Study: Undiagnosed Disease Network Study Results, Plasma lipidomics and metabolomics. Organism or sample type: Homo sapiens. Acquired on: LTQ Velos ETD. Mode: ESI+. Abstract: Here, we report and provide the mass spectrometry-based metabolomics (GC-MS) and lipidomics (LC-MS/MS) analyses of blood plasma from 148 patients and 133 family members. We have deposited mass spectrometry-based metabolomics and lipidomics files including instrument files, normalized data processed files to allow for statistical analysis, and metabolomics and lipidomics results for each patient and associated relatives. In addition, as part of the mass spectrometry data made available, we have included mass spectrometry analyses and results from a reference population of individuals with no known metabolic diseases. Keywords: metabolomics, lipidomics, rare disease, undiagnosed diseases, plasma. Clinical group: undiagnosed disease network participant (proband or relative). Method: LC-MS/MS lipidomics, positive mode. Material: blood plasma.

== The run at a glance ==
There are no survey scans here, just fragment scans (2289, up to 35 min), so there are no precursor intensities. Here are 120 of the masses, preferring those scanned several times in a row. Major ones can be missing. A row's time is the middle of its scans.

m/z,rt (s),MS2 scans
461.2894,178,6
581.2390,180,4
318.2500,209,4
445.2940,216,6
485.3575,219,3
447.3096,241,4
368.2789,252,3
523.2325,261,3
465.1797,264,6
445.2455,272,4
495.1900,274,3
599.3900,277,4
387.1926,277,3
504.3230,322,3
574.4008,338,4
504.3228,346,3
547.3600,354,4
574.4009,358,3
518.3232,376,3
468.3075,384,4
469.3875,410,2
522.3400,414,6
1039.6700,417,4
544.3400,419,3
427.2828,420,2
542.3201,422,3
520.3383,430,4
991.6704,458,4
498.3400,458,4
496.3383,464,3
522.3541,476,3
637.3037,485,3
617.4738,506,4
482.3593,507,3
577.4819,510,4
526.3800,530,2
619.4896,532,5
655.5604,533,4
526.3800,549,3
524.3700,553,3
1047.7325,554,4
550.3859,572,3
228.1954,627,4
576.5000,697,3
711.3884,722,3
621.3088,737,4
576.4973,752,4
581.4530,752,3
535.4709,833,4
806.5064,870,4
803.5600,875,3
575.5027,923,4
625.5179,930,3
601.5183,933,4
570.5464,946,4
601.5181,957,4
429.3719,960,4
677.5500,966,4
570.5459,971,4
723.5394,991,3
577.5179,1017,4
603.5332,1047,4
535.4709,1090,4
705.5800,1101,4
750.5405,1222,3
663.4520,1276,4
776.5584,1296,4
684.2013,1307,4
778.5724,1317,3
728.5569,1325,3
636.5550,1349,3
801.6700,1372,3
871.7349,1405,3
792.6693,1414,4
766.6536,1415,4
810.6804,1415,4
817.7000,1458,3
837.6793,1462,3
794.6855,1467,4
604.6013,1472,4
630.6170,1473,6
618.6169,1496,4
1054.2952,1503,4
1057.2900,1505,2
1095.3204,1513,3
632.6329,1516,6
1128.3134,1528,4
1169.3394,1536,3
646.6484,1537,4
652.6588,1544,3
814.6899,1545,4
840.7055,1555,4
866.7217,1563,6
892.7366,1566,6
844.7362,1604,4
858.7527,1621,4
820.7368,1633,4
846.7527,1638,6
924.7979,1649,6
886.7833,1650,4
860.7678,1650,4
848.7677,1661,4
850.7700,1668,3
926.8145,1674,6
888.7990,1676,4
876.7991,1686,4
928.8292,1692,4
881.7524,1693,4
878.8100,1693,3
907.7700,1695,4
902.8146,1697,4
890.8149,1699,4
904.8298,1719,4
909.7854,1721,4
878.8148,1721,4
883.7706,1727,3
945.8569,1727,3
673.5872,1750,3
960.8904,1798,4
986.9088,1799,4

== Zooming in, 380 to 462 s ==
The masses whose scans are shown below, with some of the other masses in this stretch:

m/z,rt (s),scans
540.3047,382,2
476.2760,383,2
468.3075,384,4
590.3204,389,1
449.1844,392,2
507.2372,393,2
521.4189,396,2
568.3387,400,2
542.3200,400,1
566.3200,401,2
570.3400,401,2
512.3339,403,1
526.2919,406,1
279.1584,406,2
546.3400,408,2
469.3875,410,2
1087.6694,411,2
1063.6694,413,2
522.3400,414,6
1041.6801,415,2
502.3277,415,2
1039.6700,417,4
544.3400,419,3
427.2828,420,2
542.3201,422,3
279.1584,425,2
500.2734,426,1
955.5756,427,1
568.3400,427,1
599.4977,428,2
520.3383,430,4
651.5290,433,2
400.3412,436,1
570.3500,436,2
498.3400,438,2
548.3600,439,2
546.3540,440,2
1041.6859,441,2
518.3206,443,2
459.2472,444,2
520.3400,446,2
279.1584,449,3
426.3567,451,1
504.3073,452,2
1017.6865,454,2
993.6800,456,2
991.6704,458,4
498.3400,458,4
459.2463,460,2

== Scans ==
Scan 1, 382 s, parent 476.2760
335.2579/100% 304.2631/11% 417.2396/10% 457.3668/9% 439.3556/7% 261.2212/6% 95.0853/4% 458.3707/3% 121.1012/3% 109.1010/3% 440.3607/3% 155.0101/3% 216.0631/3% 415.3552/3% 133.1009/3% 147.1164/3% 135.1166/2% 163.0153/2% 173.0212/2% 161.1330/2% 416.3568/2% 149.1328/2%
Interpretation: Fragments are those of a lysophosphatidylethanolamine. Mass fits LPE 18:3, C23H42NO7P, as [M+H]+.
Peak formulas, by exact mass:
261.2212: C18H29O+
304.2631: C20H34NO+
335.2579: C21H35O3+
417.2396: C21H38O6P+ (loss of C2H5NO)

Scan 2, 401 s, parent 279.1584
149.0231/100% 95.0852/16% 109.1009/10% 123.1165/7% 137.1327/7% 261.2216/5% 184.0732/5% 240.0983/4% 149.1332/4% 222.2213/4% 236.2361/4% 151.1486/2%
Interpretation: Tentatively Dibutyl phthalate, CCCCOC(=O)c1ccccc1C(=O)OCCCC or a related isomer (C16H22O4, [M+H]+).
Peak formulas, by exact mass:
95.0852: C7H11+
109.1009: C8H13+
123.1165: C9H15+
137.1327: C10H17+
149.0231: C8H5O3+
149.1332: C11H17+

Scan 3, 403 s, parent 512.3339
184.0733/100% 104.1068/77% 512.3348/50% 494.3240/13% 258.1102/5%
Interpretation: A weak lead: LPC 16:0;O, C24H50NO8P, [M+H]+.
Peak formulas, by exact mass:
104.1068: C5H14NO+
184.0733: C5H15NO4P+
258.1102: C8H21NO6P+
494.3240: C24H49NO7P+ (loss of H2O)
512.3348: C24H51NO8P+ precursor

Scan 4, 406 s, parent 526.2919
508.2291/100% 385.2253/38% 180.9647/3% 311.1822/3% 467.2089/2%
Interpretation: Best ion formula, uncertain: C27H45NO7P+. A better scan would help confirm this. Some main peaks are unassigned, so the spectrum may be mixed.

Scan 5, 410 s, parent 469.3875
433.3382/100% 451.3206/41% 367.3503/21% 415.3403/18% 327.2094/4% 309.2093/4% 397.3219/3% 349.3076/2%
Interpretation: Best ion formula, uncertain: C28H53O5+. A better scan would help confirm this. Some main peaks are unassigned, so the spectrum may be mixed.

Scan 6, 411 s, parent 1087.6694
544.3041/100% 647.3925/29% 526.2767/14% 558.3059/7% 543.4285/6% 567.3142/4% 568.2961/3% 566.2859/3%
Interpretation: The ion is C56H101N2O14P2+. A better scan would help confirm this. Some main peaks are unassigned, so the spectrum may be mixed.

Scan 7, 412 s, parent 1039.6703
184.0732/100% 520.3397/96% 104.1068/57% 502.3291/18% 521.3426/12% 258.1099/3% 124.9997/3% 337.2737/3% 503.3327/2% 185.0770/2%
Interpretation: Best ion formula, uncertain: C52H101N2O14P2+. Likely class: Glycerophospholipids.
Peak formulas, by exact mass:
104.1068: C5H14NO+
184.0732: C5H15NO4P+

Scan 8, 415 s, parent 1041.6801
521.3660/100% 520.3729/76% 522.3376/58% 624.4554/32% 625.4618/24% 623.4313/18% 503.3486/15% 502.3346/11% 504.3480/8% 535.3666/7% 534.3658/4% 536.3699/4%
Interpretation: Best ion formula, uncertain: C52H101N2O14P2+. What was isolated is the M+2 isotope of that ion.

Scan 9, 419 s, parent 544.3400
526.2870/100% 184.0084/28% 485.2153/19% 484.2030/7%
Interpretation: The ion is C28H51NO7P+. A better scan would help confirm this. Some main peaks are unassigned, so the spectrum may be mixed.

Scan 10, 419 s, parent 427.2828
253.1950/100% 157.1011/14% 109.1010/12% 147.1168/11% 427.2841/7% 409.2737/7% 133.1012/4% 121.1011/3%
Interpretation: The ion is C27H39O4+.
Peak formulas, by exact mass:
109.1010: C8H13+
147.1168: C11H15+
157.1011: C12H13+
253.1950: C19H25+
409.2737: C27H37O3+ (loss of H2O)
427.2841: C27H39O4+ precursor

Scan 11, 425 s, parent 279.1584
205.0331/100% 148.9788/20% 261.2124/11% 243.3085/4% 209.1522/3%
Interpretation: The ion is C16H23O4+. A better scan would help confirm this. Some main peaks are unassigned, so the spectrum may be mixed.

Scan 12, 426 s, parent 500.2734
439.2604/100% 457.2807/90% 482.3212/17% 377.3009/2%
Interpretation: The ion is C23H44NNaO7P+. A better scan would help confirm this. Some main peaks are unassigned, so the spectrum may be mixed.

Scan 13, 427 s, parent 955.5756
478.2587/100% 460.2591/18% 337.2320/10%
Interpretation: Best ion formula, uncertain: C46H89N2O14P2+. A better scan would help confirm this.
Peak formulas, by exact mass:
337.2320: C15H33N2O6+
478.2587: C29H36NO5+

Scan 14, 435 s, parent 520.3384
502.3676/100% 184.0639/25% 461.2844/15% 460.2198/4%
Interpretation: Best ion formula, uncertain: C26H51NO7P+. Some main peaks are unassigned, so the spectrum may be mixed.

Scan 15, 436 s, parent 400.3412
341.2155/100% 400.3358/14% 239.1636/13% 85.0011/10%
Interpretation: The ion is C23H46NO4+. A better scan would help confirm this. Some main peaks are unassigned, so the spectrum may be mixed.

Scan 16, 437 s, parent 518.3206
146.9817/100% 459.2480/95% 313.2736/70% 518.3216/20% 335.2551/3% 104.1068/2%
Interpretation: A weak lead: LPC 16:0, C24H50NO7P, [M+Na]+.
Peak formulas, by exact mass:
146.9817: C2H5NaO4P+
313.2736: C19H37O3+
459.2480: C21H41NaO7P+ (loss of C3H9N)
518.3216: C24H50NNaO7P+ precursor

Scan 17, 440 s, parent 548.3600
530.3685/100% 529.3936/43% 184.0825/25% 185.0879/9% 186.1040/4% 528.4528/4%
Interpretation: Best ion formula, uncertain: C28H53NO7P+. What was isolated is the M+2 isotope of that ion.

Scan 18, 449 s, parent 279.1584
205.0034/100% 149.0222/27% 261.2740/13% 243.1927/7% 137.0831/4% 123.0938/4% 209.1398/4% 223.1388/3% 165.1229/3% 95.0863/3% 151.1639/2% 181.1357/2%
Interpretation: The ion is C16H23O4+. A better scan would help confirm this. Some main peaks are unassigned, so the spectrum may be mixed.

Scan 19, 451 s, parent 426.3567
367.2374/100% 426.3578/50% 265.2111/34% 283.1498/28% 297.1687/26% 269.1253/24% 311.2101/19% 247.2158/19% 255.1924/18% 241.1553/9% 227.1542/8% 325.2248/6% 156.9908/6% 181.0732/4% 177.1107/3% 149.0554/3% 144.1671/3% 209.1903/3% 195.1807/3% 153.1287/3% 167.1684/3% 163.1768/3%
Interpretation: Best ion formula, uncertain: C25H48NO4+. A better scan would help confirm this. Some main peaks are unassigned, so the spectrum may be mixed.

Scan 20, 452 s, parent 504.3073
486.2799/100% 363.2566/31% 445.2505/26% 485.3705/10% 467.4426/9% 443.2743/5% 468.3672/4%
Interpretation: Best ion formula, uncertain: C25H47NO7P+. A better scan would help confirm this. Some main peaks are unassigned, so the spectrum may be mixed.

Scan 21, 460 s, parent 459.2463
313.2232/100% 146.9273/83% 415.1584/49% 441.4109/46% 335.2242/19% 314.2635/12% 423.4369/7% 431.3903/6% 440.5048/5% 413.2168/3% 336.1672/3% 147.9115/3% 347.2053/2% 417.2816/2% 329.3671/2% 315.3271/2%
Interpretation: Best ion formula, uncertain: C21H41NaO7P+. A better scan would help confirm this.

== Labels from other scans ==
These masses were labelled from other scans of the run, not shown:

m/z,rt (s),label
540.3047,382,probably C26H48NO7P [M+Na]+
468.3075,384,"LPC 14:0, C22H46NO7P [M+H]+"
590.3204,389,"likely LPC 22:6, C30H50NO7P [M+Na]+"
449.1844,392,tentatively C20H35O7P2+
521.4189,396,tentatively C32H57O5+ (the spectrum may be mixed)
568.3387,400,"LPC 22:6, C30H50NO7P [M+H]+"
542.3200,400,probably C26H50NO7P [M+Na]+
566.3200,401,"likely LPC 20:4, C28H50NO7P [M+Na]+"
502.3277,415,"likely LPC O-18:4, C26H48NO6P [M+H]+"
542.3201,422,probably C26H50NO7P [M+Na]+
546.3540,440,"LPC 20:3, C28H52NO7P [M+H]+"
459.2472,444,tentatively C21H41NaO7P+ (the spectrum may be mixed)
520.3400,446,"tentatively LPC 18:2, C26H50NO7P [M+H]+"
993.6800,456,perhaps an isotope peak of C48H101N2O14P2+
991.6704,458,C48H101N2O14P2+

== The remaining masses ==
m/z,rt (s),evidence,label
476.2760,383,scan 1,"LPE 18:3, C23H42NO7P [M+H]+"
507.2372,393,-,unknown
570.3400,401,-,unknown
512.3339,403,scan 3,"tentatively LPC 16:0;O, C24H50NO8P [M+H]+"
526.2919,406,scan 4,tentatively C27H45NO7P+ (the spectrum may be mixed)
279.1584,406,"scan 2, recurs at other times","tentatively Dibutyl phthalate or an isomer, C16H22O4 [M+H]+, usually a lab contaminant (perhaps background, or a peak's tail)"
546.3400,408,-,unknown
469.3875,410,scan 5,tentatively C28H53O5+ (the spectrum may be mixed)
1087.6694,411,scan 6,probably C56H101N2O14P2+ (the spectrum may be mixed)
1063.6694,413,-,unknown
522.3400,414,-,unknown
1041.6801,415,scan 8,perhaps an isotope peak of C52H101N2O14P2+
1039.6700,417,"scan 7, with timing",probably [2M+H]+ of the molecule that gives 542.3201 (C26H50NO7P)
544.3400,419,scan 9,probably C28H51NO7P+ (the spectrum may be mixed)
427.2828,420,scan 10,C27H39O4+
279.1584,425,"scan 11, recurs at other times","probably C16H23O4+ (the spectrum may be mixed) (perhaps background, or a peak's tail)"
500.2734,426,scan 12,probably C23H44NNaO7P+ (the spectrum may be mixed)
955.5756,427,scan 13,tentatively C46H89N2O14P2+
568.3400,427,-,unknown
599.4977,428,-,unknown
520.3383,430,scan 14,tentatively C26H51NO7P+ (the spectrum may be mixed)
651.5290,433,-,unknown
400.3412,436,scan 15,probably C23H46NO4+ (the spectrum may be mixed)
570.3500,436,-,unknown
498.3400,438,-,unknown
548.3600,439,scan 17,perhaps an isotope peak of C28H53NO7P+
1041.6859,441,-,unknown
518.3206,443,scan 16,"tentatively LPC 16:0, C24H50NO7P [M+Na]+"
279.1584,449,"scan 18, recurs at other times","probably C16H23O4+ (the spectrum may be mixed) (perhaps background, or a peak's tail)"
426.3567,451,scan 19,tentatively C25H48NO4+ (the spectrum may be mixed)
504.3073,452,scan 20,tentatively C25H47NO7P+ (the spectrum may be mixed)
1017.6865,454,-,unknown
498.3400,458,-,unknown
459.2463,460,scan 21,tentatively C21H41NaO7P+

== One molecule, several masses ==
- At 422 s, 2 masses probably come from one molecule, C26H50NO7P: 542.3201 [M+Na]+ and 1039.6700 [2M+H]+.